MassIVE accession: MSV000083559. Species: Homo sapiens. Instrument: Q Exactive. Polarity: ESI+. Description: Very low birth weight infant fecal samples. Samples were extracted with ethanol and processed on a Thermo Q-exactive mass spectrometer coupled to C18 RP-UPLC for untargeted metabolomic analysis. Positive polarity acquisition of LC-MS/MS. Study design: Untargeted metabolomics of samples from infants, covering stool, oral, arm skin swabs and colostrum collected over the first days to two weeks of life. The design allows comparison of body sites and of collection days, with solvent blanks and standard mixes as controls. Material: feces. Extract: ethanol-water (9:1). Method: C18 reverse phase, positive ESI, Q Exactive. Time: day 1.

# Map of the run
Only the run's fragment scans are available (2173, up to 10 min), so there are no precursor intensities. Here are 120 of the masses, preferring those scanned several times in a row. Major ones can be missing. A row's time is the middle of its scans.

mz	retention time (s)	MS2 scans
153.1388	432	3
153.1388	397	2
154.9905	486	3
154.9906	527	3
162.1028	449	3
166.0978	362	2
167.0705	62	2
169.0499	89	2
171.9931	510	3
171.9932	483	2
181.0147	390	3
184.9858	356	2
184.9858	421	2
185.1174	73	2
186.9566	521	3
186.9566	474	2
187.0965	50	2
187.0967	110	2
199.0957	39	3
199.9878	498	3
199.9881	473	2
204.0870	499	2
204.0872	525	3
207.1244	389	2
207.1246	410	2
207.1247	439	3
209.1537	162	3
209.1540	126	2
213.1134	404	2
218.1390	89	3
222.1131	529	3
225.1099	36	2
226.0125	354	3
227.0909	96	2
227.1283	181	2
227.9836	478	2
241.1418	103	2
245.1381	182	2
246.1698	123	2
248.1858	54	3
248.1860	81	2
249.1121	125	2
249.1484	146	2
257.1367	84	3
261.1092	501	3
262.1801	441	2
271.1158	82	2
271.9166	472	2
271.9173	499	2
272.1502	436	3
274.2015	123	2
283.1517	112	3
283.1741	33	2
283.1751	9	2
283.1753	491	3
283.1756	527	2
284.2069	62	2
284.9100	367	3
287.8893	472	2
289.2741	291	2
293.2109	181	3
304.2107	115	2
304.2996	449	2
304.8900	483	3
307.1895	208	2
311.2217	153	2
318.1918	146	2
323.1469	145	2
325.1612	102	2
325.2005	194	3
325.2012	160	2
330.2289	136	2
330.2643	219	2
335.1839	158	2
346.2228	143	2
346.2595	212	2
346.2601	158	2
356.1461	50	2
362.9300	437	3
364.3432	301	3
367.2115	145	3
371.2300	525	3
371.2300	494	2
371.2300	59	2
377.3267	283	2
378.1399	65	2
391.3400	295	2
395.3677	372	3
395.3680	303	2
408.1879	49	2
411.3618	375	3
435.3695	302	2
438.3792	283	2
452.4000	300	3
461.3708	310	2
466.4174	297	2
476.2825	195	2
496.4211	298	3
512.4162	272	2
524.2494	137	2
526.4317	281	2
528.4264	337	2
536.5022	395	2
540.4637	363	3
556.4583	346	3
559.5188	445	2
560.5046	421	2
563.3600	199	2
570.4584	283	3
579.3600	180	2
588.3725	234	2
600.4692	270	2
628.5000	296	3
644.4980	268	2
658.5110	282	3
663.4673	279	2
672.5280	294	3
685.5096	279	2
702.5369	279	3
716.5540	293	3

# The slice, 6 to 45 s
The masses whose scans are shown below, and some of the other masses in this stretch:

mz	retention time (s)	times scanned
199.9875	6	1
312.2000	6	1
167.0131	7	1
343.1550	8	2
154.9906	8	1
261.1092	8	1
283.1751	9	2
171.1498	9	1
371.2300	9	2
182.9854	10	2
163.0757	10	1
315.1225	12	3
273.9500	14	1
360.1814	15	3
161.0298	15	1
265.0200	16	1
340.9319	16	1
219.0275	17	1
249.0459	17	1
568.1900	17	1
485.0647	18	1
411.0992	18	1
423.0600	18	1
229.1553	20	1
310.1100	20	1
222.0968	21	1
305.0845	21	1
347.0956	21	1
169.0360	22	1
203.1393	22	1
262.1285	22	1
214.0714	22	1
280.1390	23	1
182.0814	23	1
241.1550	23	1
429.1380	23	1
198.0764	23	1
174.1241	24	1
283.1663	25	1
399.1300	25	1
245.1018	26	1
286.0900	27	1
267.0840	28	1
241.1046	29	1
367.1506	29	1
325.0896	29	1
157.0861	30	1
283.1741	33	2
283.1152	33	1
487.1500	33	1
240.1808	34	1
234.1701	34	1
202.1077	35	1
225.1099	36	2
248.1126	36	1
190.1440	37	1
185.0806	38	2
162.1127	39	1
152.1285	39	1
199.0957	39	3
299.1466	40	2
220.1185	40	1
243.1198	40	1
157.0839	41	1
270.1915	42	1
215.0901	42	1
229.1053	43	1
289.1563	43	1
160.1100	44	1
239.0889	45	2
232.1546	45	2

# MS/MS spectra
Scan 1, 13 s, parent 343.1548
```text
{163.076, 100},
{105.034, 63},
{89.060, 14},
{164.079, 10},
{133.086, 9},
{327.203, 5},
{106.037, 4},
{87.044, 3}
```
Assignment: Tentatively Di(propylene glycol) dibenzoate, CC(COCC(C)OC(=O)c1ccccc1)OC(=O)c1ccccc1 (C20H22O5, [M+H]+). Confidence 0.60. Likely class: Benzene and substituted derivatives.
Chance of each structure for C20H22O5 [M+H]+: Di(propylene glycol) dibenzoate, CC(COCC(C)OC(=O)c1ccccc1)OC(=O)c1ccccc1 0.60; 2-(2-benzoyloxypropoxy)propyl benzoate, CC(COC(=O)c1ccccc1)OCC(C)OC(=O)c1ccccc1 0.11; 3-(3-benzoyloxypropoxy)propyl benzoate, O=C(OCCCOCCCOC(=O)c1ccccc1)c1ccccc1 0.10; 2-(1-benzoyloxypropan-2-yloxy)propyl benzoate, CC(COC(=O)c1ccccc1)OC(C)COC(=O)c1ccccc1 0.09; none of these 0.10
Peaks: m/z 105.034 C7H5O+; m/z 163.076 C10H11O2+ (C10H12O3 lost)

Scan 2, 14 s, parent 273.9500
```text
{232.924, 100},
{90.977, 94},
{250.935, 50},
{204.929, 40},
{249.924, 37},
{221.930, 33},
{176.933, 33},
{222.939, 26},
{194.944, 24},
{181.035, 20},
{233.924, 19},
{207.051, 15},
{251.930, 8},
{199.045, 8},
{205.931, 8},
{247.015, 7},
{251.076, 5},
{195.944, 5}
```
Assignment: Likely inorganic or metal-containing ion. Confidence 0.80.

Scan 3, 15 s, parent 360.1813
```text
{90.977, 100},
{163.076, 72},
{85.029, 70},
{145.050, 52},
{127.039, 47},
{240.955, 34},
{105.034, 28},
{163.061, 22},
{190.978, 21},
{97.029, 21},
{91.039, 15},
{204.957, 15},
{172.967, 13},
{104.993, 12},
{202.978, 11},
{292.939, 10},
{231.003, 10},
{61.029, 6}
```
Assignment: The ion is C20H26NO5+. Confidence 0.97. Likely class: Benzene and substituted derivatives. A better scan would help confirm this.
Peaks: m/z 61.029 C2H5O2+; m/z 85.029 C4H5O2+; m/z 91.039 C3H7O3+; m/z 97.029 C5H5O2+; m/z 105.034 C7H5O+; m/z 127.039 C6H7O3+; m/z 145.050 C6H9O4+; m/z 163.061 C6H11O5+ (C14H15N lost); m/z 163.076 C10H11O2+ (C10H15NO3 lost)

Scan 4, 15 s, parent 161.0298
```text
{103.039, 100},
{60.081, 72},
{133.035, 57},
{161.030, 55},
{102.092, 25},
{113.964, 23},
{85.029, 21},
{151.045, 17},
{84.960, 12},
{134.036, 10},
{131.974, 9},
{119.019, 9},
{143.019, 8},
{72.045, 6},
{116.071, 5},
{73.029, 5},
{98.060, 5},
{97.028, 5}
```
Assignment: Losses from the precursor: CO to 133.035.

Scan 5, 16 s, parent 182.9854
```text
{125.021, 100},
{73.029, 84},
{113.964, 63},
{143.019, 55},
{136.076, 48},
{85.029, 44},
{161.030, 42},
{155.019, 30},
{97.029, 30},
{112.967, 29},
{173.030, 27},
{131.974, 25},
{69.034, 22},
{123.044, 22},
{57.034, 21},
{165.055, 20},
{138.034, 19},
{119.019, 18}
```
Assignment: Probably not a sample metabolite as such: iron adduct ion, FeC5H7N2O2+. A better scan would help confirm this. Confidence 0.88.

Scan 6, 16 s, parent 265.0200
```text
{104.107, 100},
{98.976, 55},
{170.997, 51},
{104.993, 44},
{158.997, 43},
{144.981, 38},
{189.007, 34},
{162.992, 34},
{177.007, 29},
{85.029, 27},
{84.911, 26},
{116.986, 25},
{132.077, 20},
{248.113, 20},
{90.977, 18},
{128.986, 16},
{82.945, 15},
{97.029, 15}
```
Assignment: Probably not a sample metabolite as such: calcium adduct ion, CaC11H13O3S+. Confidence 0.60.

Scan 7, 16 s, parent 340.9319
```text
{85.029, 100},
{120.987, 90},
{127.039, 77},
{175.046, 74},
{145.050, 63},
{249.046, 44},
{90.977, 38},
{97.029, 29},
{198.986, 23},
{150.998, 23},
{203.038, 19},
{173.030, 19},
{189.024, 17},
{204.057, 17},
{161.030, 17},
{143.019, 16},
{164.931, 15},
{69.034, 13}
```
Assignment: Likely inorganic or metal-containing ion. A better scan would help confirm this. Confidence 0.77.

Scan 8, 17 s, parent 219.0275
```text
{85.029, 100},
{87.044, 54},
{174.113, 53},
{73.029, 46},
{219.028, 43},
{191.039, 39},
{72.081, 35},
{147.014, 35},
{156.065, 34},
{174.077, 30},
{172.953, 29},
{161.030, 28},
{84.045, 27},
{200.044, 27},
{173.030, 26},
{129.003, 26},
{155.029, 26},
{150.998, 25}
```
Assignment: Fragments with one fitting formula: 85.029 C4H5O2+, 84.045 C4H6NO+, 73.029 C3H5O2+.

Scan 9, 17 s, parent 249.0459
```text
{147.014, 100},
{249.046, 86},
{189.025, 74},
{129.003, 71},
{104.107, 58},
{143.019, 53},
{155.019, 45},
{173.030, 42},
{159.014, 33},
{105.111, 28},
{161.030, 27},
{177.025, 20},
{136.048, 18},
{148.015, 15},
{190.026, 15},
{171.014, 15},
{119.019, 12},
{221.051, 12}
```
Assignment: Losses from the precursor: CO to 221.051, C2H4O2 to 189.025.

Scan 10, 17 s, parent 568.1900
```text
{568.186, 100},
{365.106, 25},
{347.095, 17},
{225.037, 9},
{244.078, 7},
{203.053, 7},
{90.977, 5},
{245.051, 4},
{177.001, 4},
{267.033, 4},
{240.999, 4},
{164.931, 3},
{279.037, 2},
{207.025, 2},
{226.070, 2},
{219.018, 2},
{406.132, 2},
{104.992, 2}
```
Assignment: Ranked ion formulas (unconfirmed): C23H40NO9P2S+, score 0.08.

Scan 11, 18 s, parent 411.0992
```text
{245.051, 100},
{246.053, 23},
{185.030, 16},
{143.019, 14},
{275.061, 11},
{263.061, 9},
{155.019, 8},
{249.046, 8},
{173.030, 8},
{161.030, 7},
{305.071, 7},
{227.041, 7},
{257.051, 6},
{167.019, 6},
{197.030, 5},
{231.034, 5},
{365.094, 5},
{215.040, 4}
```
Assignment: Ranked ion formulas (unconfirmed): C19H20N2NaO5S+, score 0.09.

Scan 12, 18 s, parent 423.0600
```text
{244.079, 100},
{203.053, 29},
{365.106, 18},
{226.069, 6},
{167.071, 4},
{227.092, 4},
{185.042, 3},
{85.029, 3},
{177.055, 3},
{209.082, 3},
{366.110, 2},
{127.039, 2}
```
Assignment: Ranked ion formulas (unconfirmed): C15H19O12S+, score 0.44; C16H15N4O8S+, score 0.09.

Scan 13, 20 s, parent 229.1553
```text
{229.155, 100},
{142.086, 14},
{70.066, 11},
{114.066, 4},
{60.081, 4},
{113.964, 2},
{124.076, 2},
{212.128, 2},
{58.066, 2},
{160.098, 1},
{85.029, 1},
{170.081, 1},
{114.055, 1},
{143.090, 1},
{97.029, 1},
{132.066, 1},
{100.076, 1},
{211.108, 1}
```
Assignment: Tentatively Tmap, CC(C(=O)N1CCCC1C(=O)[O-])[N+](C)(C)C (C11H21N2O3, [M]+). Confidence 0.67. Likely class: Carboxylic acids and derivatives.
Chance of each structure for C11H20N2O3 [M]+: Tmap, CC(C(=O)N1CCCC1C(=O)[O-])[N+](C)(C)C 0.67; none of these 0.33
Peaks: m/z 58.066 C3H8N+ (C8H13NO3 lost); m/z 60.081 C3H10N+ (C8H11NO3 lost); m/z 70.066 C4H8N+ (C7H13NO3 lost); m/z 85.029 C4H5O2+ (C7H16N2O lost); m/z 97.029 C5H5O2+ (C6H16N2O lost); m/z 100.076 C5H10NO+ (C6H11NO2 lost); m/z 114.055 C5H8NO2+ (C6H13NO lost); m/z 124.076 C7H10NO+ (C4H11NO2 lost); m/z 132.066 C5H10NO3+ (C6H11N lost); m/z 142.086 C7H12NO2+ (C4H9NO lost); m/z 160.098 C7H14NO3+ (C4H7N lost); m/z 170.081 C8H12NO3+ (C3H9N lost); m/z 212.128 C11H18NO3+ (NH3 lost); m/z 229.155 C11H21N2O3+ (precursor)

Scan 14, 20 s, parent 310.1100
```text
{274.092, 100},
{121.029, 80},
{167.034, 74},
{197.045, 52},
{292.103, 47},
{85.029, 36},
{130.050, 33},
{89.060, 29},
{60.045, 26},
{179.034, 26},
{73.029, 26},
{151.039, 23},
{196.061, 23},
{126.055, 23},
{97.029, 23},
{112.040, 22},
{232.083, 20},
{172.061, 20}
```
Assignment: Fragments with one fitting formula: 130.050 C5H8NO3+, 112.040 C5H6NO2+, 89.060 C4H9O2+, 85.029 C4H5O2+, 73.029 C3H5O2+, 60.045 C2H6NO+.

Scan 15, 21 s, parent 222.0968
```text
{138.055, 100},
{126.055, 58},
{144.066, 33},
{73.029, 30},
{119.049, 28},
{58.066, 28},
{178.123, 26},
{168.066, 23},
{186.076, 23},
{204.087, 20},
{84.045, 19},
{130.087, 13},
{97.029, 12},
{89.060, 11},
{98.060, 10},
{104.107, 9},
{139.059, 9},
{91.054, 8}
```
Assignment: Ion C8H16NO6+, likely [M+H]+ of C8H15NO6; structure open. Confidence 1.00.
Chance of each structure for C8H15NO6 [M+H]+: N-Acetyl-D-Mannosamine, CC(=O)NC(C=O)C(O)C(O)C(O)CO 0.17; N-acetylglucosamine, CC(=O)NC1C(O)OC(CO)C(O)C1O 0.15; CC(=O)NC1C(O)C(O)OC(CO)C1O 0.04; N-[(2S,3R,4R,5R)-2,3,4,5,6-pentahydroxyhexylidene]acetamide, CC(=O)N=CC(O)C(O)C(O)C(O)CO 0.03; none of these 0.61
Peaks: m/z 58.066 C3H8N+ (C5H8O6 lost); m/z 73.029 C3H5O2+ (C5H11NO4 lost); m/z 84.045 C4H6NO+ (C4H10O5 lost); m/z 89.060 C4H9O2+ (C4H7NO4 lost); m/z 91.054 C7H7+; m/z 97.029 C5H5O2+; m/z 98.060 C5H8NO+ (C3H8O5 lost); m/z 104.107 C5H14NO+ (C3H2O5 lost); m/z 126.055 C6H8NO2+; m/z 130.087 C6H12NO2+ (C2H4O4 lost); m/z 138.055 C7H8NO2+; m/z 144.066 C6H10NO3+ (C2H6O3 lost); m/z 168.066 C8H10NO3+ (3 H2O lost); m/z 186.076 C8H12NO4+ (2 H2O lost); m/z 204.087 C8H14NO5+ (H2O lost)

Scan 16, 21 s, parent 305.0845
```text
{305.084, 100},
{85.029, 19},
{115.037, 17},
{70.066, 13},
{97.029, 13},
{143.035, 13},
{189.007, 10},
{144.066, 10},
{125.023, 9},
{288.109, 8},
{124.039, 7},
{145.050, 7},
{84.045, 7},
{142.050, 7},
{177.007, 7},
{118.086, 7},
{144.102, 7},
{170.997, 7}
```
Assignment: Fragments with one fitting formula: 144.066 C6H10NO3+, 142.050 C6H8NO3+, 118.086 C5H12NO2+, 97.029 C5H5O2+, 85.029 C4H5O2+, 84.045 C4H6NO+, 70.066 C4H8N+.

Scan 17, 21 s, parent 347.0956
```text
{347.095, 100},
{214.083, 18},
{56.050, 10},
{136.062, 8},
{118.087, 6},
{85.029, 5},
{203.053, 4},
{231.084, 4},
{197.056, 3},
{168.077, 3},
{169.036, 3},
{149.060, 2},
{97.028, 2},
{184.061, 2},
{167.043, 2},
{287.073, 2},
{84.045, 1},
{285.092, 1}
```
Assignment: Ion formula probably C12H20NaO10+. A better scan would help confirm this.

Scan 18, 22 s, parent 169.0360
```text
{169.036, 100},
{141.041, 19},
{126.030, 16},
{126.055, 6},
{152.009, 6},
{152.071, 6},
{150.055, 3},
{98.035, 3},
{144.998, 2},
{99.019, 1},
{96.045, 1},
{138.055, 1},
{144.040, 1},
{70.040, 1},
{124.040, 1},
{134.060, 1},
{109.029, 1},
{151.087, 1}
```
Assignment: Tentatively Uric acid, O=c1[nH]c(=O)c2[nH]c(O)nc2[nH]1 (C5H4N4O3, [M+H]+). Confidence 0.52.
Chance of each structure for C5H4N4O3 [M+H]+: Uric acid, O=c1[nH]c(=O)c2[nH]c(O)nc2[nH]1 0.52; 2,4-dihydro-1H-pyrazolo[4,3-d]pyrimidine-3,5,7-trione, O=c1[nH]c(=O)c2[nH][nH]c(=O)c2[nH]1 0.04; none of these 0.44
Peaks: m/z 98.035 C3H4N3O+ (C2HNO2 lost); m/z 99.019 C3H3N2O2+ (C2H2N2O lost); m/z 126.030 C4H4N3O2+ (HNCO lost); m/z 141.041 C4H5N4O2+ (CO lost); m/z 169.036 C5H5N4O3+ (precursor)

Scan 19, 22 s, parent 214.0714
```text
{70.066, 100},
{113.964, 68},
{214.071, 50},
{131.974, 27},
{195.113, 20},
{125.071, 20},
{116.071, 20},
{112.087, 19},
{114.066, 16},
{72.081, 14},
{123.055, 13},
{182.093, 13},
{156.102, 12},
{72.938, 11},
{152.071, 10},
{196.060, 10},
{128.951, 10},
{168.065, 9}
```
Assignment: Ion formula probably C9H12NO5+.

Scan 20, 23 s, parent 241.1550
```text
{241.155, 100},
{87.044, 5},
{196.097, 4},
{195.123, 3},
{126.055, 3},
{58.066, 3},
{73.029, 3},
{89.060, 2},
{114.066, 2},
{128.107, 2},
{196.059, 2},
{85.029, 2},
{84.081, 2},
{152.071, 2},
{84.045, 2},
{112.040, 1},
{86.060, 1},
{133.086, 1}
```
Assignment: Ion formula probably C12H21N2O3+. Confidence 0.58.
Peaks: m/z 58.066 C3H8N+ (C9H13NO3 lost); m/z 73.029 C3H5O2+ (C9H16N2O lost); m/z 84.045 C4H6NO+ (C8H15NO2 lost); m/z 84.081 C5H10N+ (C7H11NO3 lost); m/z 85.029 C4H5O2+ (C8H16N2O lost); m/z 86.060 C4H8NO+ (C8H13NO2 lost); m/z 87.044 C4H7O2+ (C8H14N2O lost); m/z 112.040 C5H6NO2+ (C7H15NO lost); m/z 126.055 C6H8NO2+ (C6H13NO lost); m/z 128.107 C7H14NO+ (C5H7NO2 lost); m/z 152.071 C8H10NO2+ (C4H11NO lost); m/z 196.097 C10H14NO3+ (C2H7N lost); m/z 241.155 C12H21N2O3+ (precursor)

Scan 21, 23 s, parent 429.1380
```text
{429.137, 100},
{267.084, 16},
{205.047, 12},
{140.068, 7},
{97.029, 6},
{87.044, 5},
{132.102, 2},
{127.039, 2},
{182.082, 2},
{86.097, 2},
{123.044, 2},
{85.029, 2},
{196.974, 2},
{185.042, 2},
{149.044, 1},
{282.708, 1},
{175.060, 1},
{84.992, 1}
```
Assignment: Tentatively COc1cc(C(O)C(O)CO)cc(OC)c1OC1OC(CO)C(O)C(O)C1O or a related isomer (C17H26O11, [M+Na]+). A better scan would help confirm this. Confidence 0.59.
Peaks: m/z 84.992 C3HO3+; m/z 85.029 C4H5O2+; m/z 87.044 C4H7O2+; m/z 97.029 C5H5O2+; m/z 123.044 C7H7O2+; m/z 127.039 C6H7O3+; m/z 149.044 C5H9O5+; m/z 175.060 C7H11O5+; m/z 185.042 C6H10NaO5+; m/z 205.047 C9H10NaO4+; m/z 267.084 C11H16NaO6+ (C6H10O5 lost); m/z 429.137 C17H26NaO11+ (precursor)

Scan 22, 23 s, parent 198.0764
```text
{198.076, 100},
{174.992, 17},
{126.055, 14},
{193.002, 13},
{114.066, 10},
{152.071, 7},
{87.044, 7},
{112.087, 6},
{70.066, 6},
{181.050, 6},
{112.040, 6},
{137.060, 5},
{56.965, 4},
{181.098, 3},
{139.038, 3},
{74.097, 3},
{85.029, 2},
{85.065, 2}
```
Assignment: Probably not a sample metabolite as such: calcium adduct ion, CaC3H16N3O4+. Confidence 0.56.

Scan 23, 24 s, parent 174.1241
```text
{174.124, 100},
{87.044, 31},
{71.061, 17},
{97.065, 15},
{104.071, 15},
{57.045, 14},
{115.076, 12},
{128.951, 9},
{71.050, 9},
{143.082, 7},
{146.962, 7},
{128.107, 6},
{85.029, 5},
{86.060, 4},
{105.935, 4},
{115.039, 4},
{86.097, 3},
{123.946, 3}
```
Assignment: Ion C7H16N3O2+, likely [M+H]+ of C7H15N3O2; structure open. Confidence 0.82. Likely class: Carboxylic acids and derivatives.
Peaks: m/z 57.045 C2H5N2+ (C5H11NO2 lost); m/z 71.050 C4H7O+ (C3H9N3O lost); m/z 71.061 C3H7N2+ (C4H9NO2 lost); m/z 85.029 C4H5O2+ (C3H11N3 lost); m/z 86.060 C4H8NO+ (C3H8N2O lost); m/z 86.097 C5H12N+ (C2H4N2O2 lost); m/z 87.044 C4H7O2+ (C3H9N3 lost); m/z 97.065 C6H9O+ (CH7N3O lost); m/z 104.071 C4H10NO2+ (C3H6N2 lost); m/z 115.076 C6H11O2+ (CH5N3 lost); m/z 143.082 C6H11N2O2+ (CH5N lost); m/z 174.124 C7H16N3O2+ (precursor)

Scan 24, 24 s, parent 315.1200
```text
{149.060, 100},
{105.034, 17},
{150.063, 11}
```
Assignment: Ranked ion formulas (unconfirmed): C13H19N2O7+, score 0.19.

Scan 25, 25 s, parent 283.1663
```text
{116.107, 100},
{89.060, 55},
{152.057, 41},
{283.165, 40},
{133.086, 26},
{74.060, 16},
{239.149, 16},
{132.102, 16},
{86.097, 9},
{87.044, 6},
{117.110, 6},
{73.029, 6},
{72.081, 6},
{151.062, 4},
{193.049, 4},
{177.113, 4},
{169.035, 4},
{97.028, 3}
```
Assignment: Ion C14H23N2O4+, likely [M+H]+ of C14H22N2O4; structure open. Confidence 0.83.
Chance of each structure for C14H22N2O4 [M+H]+: Hydroxyatenolol, CC(C)NCC(O)COc1ccc(C(O)C(N)=O)cc1 0.30; none of these 0.70
Peaks: m/z 72.081 C4H10N+; m/z 73.029 C3H5O2+; m/z 74.060 C3H8NO+; m/z 86.097 C5H12N+ (C9H11NO4 lost); m/z 87.044 C4H7O2+ (C10H16N2O2 lost); m/z 116.107 C6H14NO+ (C8H9NO3 lost); m/z 132.102 C6H14NO2+ (C8H9NO2 lost); m/z 283.165 C14H23N2O4+ (precursor)

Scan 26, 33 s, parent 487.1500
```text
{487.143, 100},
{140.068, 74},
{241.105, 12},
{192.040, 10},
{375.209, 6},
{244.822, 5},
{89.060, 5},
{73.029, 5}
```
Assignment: Fragments with one fitting formula: 89.060 C4H9O2+, 73.029 C3H5O2+.

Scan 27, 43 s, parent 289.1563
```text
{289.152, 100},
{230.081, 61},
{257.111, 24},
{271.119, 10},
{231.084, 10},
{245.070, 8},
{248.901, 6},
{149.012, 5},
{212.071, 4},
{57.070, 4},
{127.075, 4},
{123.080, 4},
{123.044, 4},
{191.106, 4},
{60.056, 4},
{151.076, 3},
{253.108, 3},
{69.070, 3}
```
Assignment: Fragments with one fitting formula: 69.070 C5H9+, 57.070 C4H9+.

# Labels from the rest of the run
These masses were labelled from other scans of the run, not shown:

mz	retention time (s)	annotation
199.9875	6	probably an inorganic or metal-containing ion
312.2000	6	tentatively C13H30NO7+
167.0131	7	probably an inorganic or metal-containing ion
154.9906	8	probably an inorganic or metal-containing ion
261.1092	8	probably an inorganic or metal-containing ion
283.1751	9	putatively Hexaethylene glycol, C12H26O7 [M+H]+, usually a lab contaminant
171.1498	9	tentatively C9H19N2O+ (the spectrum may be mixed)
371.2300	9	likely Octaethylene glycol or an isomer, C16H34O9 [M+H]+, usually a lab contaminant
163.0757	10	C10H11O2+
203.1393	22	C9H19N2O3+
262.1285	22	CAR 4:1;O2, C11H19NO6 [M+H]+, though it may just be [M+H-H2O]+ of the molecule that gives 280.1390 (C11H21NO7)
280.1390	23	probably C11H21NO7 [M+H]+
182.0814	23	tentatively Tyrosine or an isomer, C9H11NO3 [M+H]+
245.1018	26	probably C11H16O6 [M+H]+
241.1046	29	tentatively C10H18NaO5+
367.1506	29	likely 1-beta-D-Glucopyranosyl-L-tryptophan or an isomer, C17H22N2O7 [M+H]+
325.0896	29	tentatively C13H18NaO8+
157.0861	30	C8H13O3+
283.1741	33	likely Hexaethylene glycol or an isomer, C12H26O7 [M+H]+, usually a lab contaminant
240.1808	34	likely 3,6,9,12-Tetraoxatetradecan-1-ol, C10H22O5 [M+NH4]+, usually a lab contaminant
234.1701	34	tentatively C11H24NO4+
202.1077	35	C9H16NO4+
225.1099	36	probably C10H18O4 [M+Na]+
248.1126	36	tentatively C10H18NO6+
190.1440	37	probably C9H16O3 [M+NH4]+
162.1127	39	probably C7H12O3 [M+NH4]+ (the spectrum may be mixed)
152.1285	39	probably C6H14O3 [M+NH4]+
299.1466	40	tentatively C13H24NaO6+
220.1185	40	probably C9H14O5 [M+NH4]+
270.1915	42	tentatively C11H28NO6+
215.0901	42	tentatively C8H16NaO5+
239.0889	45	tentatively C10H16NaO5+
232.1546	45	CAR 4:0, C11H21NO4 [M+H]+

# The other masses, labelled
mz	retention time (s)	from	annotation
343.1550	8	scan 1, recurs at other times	tentatively Di(propylene glycol) dibenzoate, C20H22O5 [M+H]+, usually a lab contaminant (perhaps background, or a peak's tail)
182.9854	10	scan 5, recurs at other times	probably an iron adduct ion (perhaps background, or a peak's tail)
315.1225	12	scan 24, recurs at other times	not assigned (perhaps background, or a peak's tail)
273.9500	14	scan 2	probably an inorganic or metal-containing ion
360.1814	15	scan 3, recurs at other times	probably C20H26NO5+ (perhaps background, or a peak's tail)
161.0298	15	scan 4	not assigned
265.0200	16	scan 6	probably a calcium adduct ion
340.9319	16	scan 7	probably an inorganic or metal-containing ion
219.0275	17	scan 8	not assigned
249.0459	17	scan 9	not assigned
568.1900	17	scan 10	not assigned
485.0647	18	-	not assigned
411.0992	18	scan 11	not assigned
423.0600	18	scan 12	not assigned
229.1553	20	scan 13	tentatively Tmap, C11H21N2O3 [M]+
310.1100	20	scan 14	not assigned
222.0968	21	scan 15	probably C8H15NO6 [M+H]+
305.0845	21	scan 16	not assigned
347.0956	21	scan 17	tentatively C12H20NaO10+
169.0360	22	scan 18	tentatively Uric acid, C5H4N4O3 [M+H]+
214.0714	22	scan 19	tentatively C9H12NO5+
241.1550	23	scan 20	tentatively C12H21N2O3+
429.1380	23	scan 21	tentatively COc1cc(C(O)C(O)CO)cc(OC)c1OC1OC(CO)C(O)C(O)C1O or an isomer, C17H26O11 [M+Na]+
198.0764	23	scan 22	probably a calcium adduct ion
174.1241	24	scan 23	probably C7H15N3O2 [M+H]+
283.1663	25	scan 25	probably C14H22N2O4 [M+H]+
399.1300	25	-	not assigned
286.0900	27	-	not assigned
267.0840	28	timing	probably [M+Na]+ of the molecule that gives 245.1018 (C11H16O6)
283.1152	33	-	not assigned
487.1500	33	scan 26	not assigned
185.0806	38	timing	probably [M+H-H2O]+ of the molecule that gives 220.1185 (C9H14O5)
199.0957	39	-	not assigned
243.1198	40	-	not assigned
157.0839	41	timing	probably [M+Na]+ of the molecule that gives 152.1285 (C6H14O3)
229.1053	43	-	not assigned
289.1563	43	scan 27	not assigned
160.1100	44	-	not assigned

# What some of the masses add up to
- At 26 s, 2 masses probably come from one molecule, C11H16O6: 245.1018 [M+H]+ and 267.0840 [M+Na]+.
- At 39 s, 2 masses probably come from one molecule, C6H14O3: 152.1285 [M+NH4]+ and 157.0839 [M+Na]+.
- At 40 s, 2 masses probably come from one molecule, C9H14O5: 220.1185 [M+NH4]+ and 185.0806 [M+H-H2O]+.